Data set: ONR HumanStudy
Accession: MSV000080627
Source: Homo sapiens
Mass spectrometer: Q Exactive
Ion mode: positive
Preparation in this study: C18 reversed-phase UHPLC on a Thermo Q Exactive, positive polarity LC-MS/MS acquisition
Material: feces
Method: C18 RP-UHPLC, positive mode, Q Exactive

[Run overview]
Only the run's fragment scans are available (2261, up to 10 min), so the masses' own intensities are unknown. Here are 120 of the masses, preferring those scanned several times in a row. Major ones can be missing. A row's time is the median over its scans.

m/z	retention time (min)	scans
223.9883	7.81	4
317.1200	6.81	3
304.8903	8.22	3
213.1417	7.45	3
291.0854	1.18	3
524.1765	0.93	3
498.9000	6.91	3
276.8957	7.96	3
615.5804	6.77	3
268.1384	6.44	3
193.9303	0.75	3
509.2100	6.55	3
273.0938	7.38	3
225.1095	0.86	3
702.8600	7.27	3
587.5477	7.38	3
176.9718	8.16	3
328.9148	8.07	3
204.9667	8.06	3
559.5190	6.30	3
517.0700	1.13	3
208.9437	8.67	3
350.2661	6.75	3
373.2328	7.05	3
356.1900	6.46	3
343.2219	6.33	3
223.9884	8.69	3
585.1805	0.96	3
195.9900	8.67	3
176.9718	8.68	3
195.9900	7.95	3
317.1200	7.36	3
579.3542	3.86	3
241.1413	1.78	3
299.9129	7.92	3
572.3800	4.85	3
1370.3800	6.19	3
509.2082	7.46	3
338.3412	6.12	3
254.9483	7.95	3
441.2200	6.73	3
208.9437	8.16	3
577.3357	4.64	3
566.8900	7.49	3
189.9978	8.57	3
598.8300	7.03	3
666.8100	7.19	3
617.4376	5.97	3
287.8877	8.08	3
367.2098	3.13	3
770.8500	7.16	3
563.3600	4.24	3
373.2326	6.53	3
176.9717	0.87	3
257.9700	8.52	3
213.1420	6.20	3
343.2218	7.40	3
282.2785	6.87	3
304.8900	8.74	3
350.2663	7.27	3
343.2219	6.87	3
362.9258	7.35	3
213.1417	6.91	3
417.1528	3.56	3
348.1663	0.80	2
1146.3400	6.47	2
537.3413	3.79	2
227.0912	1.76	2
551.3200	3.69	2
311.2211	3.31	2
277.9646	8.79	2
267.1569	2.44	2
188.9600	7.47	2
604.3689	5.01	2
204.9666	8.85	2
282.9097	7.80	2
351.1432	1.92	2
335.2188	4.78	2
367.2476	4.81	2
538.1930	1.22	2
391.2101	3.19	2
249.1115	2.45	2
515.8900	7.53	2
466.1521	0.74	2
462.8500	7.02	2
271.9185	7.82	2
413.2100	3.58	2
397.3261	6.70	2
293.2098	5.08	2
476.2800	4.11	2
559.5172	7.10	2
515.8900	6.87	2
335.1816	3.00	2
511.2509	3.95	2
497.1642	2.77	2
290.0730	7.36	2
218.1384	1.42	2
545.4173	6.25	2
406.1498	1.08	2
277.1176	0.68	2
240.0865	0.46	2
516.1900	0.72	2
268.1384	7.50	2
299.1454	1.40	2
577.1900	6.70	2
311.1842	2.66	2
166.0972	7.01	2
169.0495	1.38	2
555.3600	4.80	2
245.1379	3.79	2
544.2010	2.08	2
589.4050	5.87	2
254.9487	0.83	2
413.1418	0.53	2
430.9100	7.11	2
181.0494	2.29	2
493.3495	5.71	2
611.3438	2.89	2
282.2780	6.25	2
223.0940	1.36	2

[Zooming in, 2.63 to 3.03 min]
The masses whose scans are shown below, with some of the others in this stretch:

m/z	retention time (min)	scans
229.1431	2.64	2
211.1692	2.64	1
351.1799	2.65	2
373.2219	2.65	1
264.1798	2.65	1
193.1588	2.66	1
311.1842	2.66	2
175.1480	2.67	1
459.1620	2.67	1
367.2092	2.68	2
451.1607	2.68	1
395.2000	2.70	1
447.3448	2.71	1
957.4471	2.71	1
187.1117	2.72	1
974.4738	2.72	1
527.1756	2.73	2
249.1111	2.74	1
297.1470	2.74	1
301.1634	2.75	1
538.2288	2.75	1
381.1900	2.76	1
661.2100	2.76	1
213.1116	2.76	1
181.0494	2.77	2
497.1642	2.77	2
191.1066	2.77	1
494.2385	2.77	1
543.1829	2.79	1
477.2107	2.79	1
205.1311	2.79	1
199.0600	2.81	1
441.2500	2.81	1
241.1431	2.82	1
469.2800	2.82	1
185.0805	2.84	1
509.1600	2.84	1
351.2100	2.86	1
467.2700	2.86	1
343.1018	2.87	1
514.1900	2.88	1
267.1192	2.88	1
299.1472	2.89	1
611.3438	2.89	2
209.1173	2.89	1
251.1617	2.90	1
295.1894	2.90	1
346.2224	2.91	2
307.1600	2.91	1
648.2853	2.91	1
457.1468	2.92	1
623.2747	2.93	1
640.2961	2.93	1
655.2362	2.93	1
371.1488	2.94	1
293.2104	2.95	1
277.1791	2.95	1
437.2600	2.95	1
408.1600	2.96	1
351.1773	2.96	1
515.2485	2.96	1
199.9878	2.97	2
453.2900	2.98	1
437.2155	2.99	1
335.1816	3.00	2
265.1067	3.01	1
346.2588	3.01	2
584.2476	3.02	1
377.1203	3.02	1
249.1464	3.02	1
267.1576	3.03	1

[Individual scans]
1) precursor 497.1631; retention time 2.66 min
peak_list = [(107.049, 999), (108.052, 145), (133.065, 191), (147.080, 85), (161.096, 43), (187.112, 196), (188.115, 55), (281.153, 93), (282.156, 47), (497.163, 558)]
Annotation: Likely formula C21H30O12 ([M+Na]+, ion C21H30NaO12+). This scan alone may not settle the call. (p = 0.92)

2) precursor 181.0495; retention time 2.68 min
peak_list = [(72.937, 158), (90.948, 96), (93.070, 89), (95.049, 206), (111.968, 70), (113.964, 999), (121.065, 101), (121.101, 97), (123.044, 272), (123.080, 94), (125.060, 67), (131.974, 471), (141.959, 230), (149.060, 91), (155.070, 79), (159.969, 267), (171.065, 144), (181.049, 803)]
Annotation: Precursor loses C3H2O3 to 95.049. Ion formula C9H9O4+; adduct and structure open. Some main peaks are unassigned, so the spectrum may be mixed.

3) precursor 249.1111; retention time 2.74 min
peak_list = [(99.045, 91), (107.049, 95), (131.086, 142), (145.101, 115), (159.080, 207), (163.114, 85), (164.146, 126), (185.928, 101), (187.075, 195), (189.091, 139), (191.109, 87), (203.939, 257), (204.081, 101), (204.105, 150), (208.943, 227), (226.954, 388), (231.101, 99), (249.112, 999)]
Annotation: Precursor loses H2O to 231.101, C2H4O2 to 189.091. Fragment formulas: 187.075 C12H11O2+, 159.080 C11H11O+, 131.086 C10H11+. Tentative composition C14H17O4+.

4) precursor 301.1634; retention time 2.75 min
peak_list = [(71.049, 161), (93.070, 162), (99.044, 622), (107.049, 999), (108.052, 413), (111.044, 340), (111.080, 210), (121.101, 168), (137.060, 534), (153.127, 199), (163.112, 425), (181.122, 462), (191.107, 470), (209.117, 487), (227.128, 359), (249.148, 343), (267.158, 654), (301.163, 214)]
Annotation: Precursor loses C6H12O6 to 121.101. Ion formula C15H25O6+; adduct and structure open. This scan alone may not settle the call. (p = 0.91)

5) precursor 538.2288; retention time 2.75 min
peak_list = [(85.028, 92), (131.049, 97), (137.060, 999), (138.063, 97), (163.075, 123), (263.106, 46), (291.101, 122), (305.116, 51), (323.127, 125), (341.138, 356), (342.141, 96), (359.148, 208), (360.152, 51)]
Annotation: Assigned product ions: 359.148 C20H23O6+, 341.138 C20H21O5+, 137.060 C8H9O2+. [M+NH4]+ of C26H32O11; a weak lead is Matairesinoside, COc1cc(CC2COC(=O)C2Cc2ccc(OC3OC(CO)C(O)C(O)C3O)c(OC)c2)ccc1O or something close to it. (p = 0.51) Class: Lignan glycosides.

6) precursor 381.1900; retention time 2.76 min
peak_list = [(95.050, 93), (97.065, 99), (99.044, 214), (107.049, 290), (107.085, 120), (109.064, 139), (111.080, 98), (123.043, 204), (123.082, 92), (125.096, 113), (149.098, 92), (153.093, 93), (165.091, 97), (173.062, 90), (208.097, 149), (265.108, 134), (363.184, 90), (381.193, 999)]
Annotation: Assigned ions: 107.049 C7H7O+, 99.044 C5H7O2+. Tentative composition C20H29O7+. (p = 0.59).
Ranked candidates for C20H28O7 [M+H]+:
- CC=C(C)C(=O)OC1C=C(CO)C(=O)C(OC(=O)C(C)=CCO)C1C(C)C (14%)
- CC=C(C)C(=O)OC1C=C(CO)C(=O)C(OC(=O)C2(C)OC2C)C1C(C)C (4%)
- something else (82%)

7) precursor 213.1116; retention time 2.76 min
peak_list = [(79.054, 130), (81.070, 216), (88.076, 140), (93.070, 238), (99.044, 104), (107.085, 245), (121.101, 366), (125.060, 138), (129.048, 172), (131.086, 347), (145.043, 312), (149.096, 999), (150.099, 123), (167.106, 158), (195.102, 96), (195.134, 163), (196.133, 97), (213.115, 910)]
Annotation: Precursor loses CH2O2 to 167.106, CH2O2 + H2O to 149.096, C5H8O4 to 81.070. Fragments with one fitting formula: 121.101 C9H13+, 107.085 C8H11+, 93.070 C7H9+, 88.076 C4H10NO+, 81.070 C6H9+.

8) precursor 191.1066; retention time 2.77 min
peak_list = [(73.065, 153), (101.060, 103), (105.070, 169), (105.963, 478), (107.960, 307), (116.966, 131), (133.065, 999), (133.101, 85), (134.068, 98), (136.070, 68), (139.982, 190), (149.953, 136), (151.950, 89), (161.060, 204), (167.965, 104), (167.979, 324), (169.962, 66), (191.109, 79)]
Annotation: Likely formula C12H14O2 ([M+H]+, ion C12H15O2+). Some main peaks are unassigned, so the spectrum may be mixed.

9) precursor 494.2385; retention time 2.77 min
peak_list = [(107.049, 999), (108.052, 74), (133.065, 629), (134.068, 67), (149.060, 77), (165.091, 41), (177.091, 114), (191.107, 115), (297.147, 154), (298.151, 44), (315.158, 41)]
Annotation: Characteristic ions: 107.049 hydroxybenzyl. C25H32O9, seen as [M+NH4]+. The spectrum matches 1,7-bis(4-hydroxyphenyl)-5-[(2R,3R,4S,5S,6R)-3,4,5-trihydroxy-6-(hydroxymethyl)oxan-2-yl]oxyheptan-3-one, O=C(CCc1ccc(O)cc1)CC(CCc1ccc(O)cc1)OC1OC(CO)C(O)C(O)C1O (MSI level 2). Isomers are not excluded.

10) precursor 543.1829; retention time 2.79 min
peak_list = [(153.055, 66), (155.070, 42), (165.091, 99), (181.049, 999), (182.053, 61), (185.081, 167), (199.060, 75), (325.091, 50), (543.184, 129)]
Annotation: Elutes with scan 5, and the two masses fit one molecule, C26H32O11, as [M+NH4]+ there and [M+Na]+ here. The ion is then C26H32NaO11+.

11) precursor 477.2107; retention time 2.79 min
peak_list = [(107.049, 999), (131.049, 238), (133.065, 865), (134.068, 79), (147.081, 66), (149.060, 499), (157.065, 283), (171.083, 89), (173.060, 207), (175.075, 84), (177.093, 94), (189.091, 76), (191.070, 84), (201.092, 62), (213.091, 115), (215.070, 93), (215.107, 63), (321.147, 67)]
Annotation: Comes out with scan 9, and the two masses fit one molecule, C25H32O9, as [M+NH4]+ there and [M+H]+ here. That would make the ion C25H33O9+.

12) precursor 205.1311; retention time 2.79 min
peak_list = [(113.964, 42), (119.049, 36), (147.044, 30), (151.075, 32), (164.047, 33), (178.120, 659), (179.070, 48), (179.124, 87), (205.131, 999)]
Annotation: Precursor loses HCN to 178.120. Tentative composition C10H18N2NaO+. (p = 0.85)

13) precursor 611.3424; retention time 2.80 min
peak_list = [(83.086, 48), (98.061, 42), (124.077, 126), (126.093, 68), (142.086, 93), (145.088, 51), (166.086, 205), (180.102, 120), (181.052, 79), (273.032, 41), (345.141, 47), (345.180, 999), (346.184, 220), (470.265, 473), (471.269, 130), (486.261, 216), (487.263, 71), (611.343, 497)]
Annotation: Likely formula C33H46N4O7 ([M+H]+, ion C33H47N4O7+). (p = 0.86). Class: Tetrapyrroles and derivatives.
Ranked candidates for C33H46N4O7 [M+H]+:
- CCC1C(C=C2NC(Cc3[nH]c(CC4NC(=O)C(C(C)O)=C4C)c(C)c3CCC(=O)O)=C(CCC(=O)O)C2C)NC(=O)C1C (9%)
- CCC1C(CC2=NC(Cc3[nH]c(CC4NC(=O)C(CCO)=C4C)c(C)c3CCC(=O)O)C(CCC(=O)O)=C2C)NC(=O)C1C (in silico) (7%)
- CCC1=C(C)C(Cc2[nH]c(Cc3[nH]c(CC4NC(=O)C(C)C4CCO)c(C)c3CCC(=O)O)c(CCC(=O)O)c2C)NC1=O (in silico) (4%)
- something else (80%)

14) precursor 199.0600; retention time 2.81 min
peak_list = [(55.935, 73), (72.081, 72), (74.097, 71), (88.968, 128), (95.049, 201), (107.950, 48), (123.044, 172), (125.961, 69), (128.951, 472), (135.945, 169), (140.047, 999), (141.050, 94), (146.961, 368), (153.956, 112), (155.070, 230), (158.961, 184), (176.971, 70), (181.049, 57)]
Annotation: Fragment formulas: 181.049 C9H9O4+, 155.070 C8H11O3+, 123.044 C7H7O2+, 95.049 C6H7O+. Likely formula C9H10O5 ([M+H]+, ion C9H11O5+). (p = 0.97)

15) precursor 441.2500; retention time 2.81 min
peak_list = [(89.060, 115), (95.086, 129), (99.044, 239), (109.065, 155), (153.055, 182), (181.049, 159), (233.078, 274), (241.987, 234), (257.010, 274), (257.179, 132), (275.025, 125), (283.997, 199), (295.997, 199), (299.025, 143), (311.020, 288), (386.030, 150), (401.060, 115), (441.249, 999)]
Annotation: Fragments with one fitting formula: 95.086 C7H11+, 89.060 C4H9O2+.

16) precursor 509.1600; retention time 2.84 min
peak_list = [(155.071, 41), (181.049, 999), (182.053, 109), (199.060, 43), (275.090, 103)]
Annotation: Fragments: 275.090 C15H15O5+, 199.060 C9H11O5+, 181.049 C9H9O4+, 155.071 C8H11O3+. Ion formula C24H29O12+; adduct and structure open. (p = 0.99)

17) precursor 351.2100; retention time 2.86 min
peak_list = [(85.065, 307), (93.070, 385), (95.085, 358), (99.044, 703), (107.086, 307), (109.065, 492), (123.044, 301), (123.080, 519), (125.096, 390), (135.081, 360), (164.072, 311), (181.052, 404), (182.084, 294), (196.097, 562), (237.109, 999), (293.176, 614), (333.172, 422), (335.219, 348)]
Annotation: Fragments with one fitting formula: 107.086 C8H11+, 95.085 C7H11+, 93.070 C7H9+.

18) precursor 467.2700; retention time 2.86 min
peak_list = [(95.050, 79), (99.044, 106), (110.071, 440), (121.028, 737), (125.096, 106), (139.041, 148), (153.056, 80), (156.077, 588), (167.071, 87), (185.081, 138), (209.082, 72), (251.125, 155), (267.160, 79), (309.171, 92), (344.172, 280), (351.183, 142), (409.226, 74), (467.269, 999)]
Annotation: Not annotated.

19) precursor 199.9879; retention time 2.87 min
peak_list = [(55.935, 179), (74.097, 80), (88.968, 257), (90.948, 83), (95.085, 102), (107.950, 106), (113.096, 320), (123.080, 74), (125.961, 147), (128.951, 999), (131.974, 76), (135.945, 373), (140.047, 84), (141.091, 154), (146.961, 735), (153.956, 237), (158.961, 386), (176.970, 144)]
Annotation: Likely inorganic or metal-containing ion. (p = 0.80)

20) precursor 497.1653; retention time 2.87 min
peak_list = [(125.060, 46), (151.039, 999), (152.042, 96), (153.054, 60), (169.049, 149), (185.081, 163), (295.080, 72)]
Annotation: [M+H]+ of C23H28O12; a weak lead is COc1cc(C(=O)OCC2OC(Oc3cc(OC)c(OC)c(OC)c3)C(O)C(O)C2O)ccc1O or something close to it. (p = 0.53).
Ranked candidates for C23H28O12 [M+H]+:
- COc1cc(C(=O)OCC2OC(Oc3cc(OC)c(OC)c(OC)c3)C(O)C(O)C2O)ccc1O (42%)
- something else (58%)

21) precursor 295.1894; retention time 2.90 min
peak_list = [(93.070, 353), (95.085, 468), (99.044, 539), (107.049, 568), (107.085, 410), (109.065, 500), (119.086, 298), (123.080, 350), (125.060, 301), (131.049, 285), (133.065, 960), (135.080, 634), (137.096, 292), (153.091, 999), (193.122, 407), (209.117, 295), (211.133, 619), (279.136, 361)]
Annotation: Peaks explained: 153.091 C9H13O2+, 135.080 C9H11O+, 133.065 C9H9O+. Likely formula C17H26O4 ([M+H]+, ion C17H27O4+). (p = 0.82)

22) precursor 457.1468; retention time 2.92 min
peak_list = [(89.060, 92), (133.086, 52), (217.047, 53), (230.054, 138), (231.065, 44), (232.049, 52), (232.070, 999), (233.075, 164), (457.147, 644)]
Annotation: Likely formula C22H26O9 ([M+Na]+, ion C22H26NaO9+). (p = 0.95).
Ranked candidates for C22H26O9 [M+Na]+:
- COc1cc(C(=O)C(CO)Oc2c(OC)cc(C=CCO)cc2OC)cc(OC)c1O (in silico) (13%)
- COc1cc(C(O)C(CO)Oc2c(OC)cc(C=CCO)cc2OC)cc2c1OCO2 (in silico) (5%)
- something else (82%)

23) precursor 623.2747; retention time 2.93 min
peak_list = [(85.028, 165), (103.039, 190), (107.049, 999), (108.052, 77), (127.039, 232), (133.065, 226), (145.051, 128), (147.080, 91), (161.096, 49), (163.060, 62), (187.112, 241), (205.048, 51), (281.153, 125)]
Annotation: Assigned product ions: 187.112 C13H15O+, 133.065 C9H9O+, 127.039 C6H7O3+, 107.049 C7H7O+, 103.039 C4H7O3+, 85.028 C4H5O2+. Likely formula C31H42O13 ([M+H]+, ion C31H43O13+). (p = 0.96)

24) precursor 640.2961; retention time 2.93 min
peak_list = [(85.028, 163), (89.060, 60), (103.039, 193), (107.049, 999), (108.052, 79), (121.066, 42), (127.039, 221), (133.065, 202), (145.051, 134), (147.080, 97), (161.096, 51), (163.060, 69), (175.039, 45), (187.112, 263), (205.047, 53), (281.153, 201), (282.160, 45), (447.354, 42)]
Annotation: Assigned ions: 187.112 C13H15O+, 133.065 C9H9O+, 127.039 C6H7O3+, 107.049 C7H7O+. Likely formula C31H42O13 ([M+NH4]+, ion C31H46NO13+). (p = 0.99)

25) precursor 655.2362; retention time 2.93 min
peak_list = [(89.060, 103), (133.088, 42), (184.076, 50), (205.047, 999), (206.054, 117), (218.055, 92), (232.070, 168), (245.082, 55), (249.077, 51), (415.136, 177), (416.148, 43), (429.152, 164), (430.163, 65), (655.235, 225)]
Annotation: Likely formula C32H40O13 ([M+Na]+, ion C32H40NaO13+). (p = 0.96).
Ranked candidates for C32H40O13 [M+Na]+:
- COc1cc(C(O)C(CO)Oc2c(OC)cc(C(O)C(CO)Oc3c(OC)cc(C=CCO)cc3OC)cc2OC)ccc1O (in silico) (8%)
- COc1cc(C(O)C(CO)Oc2c(OC)cc(C=CCO)cc2OC)ccc1OC(CO)C(O)c1cc(OC)c(O)c(OC)c1 (in silico) (3%)
- something else (89%)

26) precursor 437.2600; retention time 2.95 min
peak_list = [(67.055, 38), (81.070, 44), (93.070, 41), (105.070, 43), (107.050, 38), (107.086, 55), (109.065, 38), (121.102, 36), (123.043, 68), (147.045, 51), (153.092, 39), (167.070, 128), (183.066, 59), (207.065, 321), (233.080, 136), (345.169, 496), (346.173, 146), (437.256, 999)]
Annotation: Fragments with one fitting formula: 107.086 C8H11+, 105.070 C8H9+, 93.070 C7H9+, 81.070 C6H9+, 67.055 C5H7+.

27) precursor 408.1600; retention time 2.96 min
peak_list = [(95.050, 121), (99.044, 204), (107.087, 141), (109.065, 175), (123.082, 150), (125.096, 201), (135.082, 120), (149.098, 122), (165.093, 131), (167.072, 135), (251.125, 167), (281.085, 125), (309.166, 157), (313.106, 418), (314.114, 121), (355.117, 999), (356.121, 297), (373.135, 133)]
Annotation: Fragments with one fitting formula: 123.082 C8H11O+, 107.087 C8H11+.

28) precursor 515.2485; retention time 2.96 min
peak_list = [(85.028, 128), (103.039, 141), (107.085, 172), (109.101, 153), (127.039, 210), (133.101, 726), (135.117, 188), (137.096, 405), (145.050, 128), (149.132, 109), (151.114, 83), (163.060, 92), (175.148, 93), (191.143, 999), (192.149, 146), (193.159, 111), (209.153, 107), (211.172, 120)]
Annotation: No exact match. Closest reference: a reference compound, CC1=C(C=CC(C)OC2OC(CO)C(O)C(O)C2OC2OCC(O)(CO)C2O)C(C)(C)CC(=O)C1 ([M+H]+ 503.2487), shifted by +12.0000 (+C). 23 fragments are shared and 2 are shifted. Ion C25H39O11+, neutral C25H38O11. The formula is firmer than the structure.

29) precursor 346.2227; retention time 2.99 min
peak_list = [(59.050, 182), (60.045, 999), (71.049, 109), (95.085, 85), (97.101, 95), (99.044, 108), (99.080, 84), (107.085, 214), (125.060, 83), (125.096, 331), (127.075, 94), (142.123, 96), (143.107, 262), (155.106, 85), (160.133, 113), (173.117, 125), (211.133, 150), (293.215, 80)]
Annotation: Tentative composition C17H32NO6+. (p = 0.81)

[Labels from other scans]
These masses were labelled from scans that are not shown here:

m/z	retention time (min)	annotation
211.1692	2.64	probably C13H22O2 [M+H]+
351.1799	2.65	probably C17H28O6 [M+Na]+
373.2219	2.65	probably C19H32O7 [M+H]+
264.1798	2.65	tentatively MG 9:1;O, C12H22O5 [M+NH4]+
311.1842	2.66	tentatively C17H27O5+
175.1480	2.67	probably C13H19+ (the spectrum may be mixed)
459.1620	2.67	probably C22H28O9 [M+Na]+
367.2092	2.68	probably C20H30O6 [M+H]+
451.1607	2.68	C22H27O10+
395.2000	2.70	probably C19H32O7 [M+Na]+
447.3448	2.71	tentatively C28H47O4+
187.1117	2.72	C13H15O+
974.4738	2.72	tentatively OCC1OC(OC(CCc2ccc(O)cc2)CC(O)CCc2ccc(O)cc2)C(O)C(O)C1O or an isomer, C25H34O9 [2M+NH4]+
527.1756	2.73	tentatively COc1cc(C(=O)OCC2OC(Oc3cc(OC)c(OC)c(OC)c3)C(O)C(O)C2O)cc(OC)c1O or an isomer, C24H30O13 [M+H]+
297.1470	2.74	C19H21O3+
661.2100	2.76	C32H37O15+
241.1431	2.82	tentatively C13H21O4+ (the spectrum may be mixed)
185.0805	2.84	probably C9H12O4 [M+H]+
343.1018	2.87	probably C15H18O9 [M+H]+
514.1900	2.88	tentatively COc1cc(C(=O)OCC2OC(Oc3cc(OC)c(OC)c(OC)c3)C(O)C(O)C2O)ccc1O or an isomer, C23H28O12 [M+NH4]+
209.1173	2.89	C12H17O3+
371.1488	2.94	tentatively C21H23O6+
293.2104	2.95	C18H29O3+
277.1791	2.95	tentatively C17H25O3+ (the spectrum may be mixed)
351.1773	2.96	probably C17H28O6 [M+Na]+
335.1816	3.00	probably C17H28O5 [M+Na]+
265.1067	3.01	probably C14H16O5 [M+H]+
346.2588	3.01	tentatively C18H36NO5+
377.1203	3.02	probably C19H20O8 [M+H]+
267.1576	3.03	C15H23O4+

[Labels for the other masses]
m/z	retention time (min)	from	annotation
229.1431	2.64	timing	probably [M+H-H2O]+ of the molecule that gives 264.1798 (tentatively MG 9:1;O)
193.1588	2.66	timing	probably [M+H-H2O]+ of the molecule that gives 211.1692 (C13H22O2)
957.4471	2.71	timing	probably [2M+H]+ of the molecule that gives 974.4738 (C25H34O9)
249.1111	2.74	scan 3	tentatively C14H17O4+
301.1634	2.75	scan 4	probably C15H25O6+
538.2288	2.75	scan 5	tentatively Matairesinoside or an isomer, C26H32O11 [M+NH4]+
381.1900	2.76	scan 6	tentatively C20H29O7+
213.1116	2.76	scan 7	unknown
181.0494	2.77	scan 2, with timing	probably [M+H-H2O]+ of the molecule that gives 199.0600 (C9H10O5)
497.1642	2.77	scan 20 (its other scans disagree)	tentatively COc1cc(C(=O)OCC2OC(Oc3cc(OC)c(OC)c(OC)c3)C(O)C(O)C2O)ccc1O or an isomer, C23H28O12 [M+H]+
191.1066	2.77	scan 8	probably C12H14O2 [M+H]+ (the spectrum may be mixed)
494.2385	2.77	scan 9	putatively 1,7-bis(4-hydroxyphenyl)-5-[(2R,3R,4S,5S,6R)-3,4,5-trihydroxy-6-(hydroxymethyl)oxan-2-yl]oxyheptan-3-one or an isomer, C25H32O9 [M+NH4]+
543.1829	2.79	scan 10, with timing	probably [M+Na]+ of the molecule that gives 538.2288 (tentatively Matairesinoside or an isomer)
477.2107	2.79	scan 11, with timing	probably [M+H]+ of the molecule that gives 494.2385 (C25H32O9)
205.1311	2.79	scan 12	tentatively C10H18N2NaO+
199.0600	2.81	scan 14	probably C9H10O5 [M+H]+
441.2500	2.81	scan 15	unknown
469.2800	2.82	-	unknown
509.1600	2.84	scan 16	C24H29O12+
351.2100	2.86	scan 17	unknown
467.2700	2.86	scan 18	unknown
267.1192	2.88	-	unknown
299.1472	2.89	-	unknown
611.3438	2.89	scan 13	probably C33H46N4O7 [M+H]+
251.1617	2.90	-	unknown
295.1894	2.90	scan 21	probably C17H26O4 [M+H]+
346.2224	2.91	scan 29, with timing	probably [M+NH4]+ of the molecule that gives 351.1773 (C17H28O6)
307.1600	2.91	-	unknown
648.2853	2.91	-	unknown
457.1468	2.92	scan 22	probably C22H26O9 [M+Na]+
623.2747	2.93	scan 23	probably C31H42O13 [M+H]+
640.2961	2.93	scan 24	probably C31H42O13 [M+NH4]+
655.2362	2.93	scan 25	probably C32H40O13 [M+Na]+
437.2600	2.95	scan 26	unknown
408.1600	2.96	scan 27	unknown
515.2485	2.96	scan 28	probably C25H38O11 [M+H]+
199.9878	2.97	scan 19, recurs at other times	probably an inorganic or metal-containing ion (perhaps background, or a peak's tail)
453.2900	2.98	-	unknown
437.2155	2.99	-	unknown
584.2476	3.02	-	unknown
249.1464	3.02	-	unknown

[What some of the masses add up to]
- At 2.64 min, 2 masses probably come from one molecule, C13H22O2: 211.1692 [M+H]+ and 193.1588 [M+H-H2O]+.
- At 2.65 min, 2 masses probably come from one molecule, tentatively MG 9:1;O (C12H22O5): 264.1798 [M+NH4]+ and 229.1431 [M+H-H2O]+.
- At 2.72 min, 2 masses probably come from one molecule, tentatively OCC1OC(OC(CCc2ccc(O)cc2)CC(O)CCc2ccc(O)cc2)C(O)C(O)C1O or an isomer (C25H34O9): 974.4738 [2M+NH4]+ and 957.4471 [2M+H]+.
- At 2.75 min, 2 masses probably come from one molecule, tentatively Matairesinoside or an isomer (C26H32O11): 538.2288 [M+NH4]+ and 543.1829 [M+Na]+.
- At 2.77 min, 2 masses probably come from one molecule, putatively 1,7-bis(4-hydroxyphenyl)-5-[(2R,3R,4S,5S,6R)-3,4,5-trihydroxy-6-(hydroxymethyl)oxan-2-yl]oxyheptan-3-one or an isomer (C25H32O9): 494.2385 [M+NH4]+ and 477.2107 [M+H]+.
- At 2.81 min, 2 masses probably come from one molecule, C9H10O5: 199.0600 [M+H]+ and 181.0494 [M+H-H2O]+.
- At 2.96 min, 2 masses probably come from one molecule, C17H28O6: 351.1773 [M+Na]+ and 346.2224 [M+NH4]+.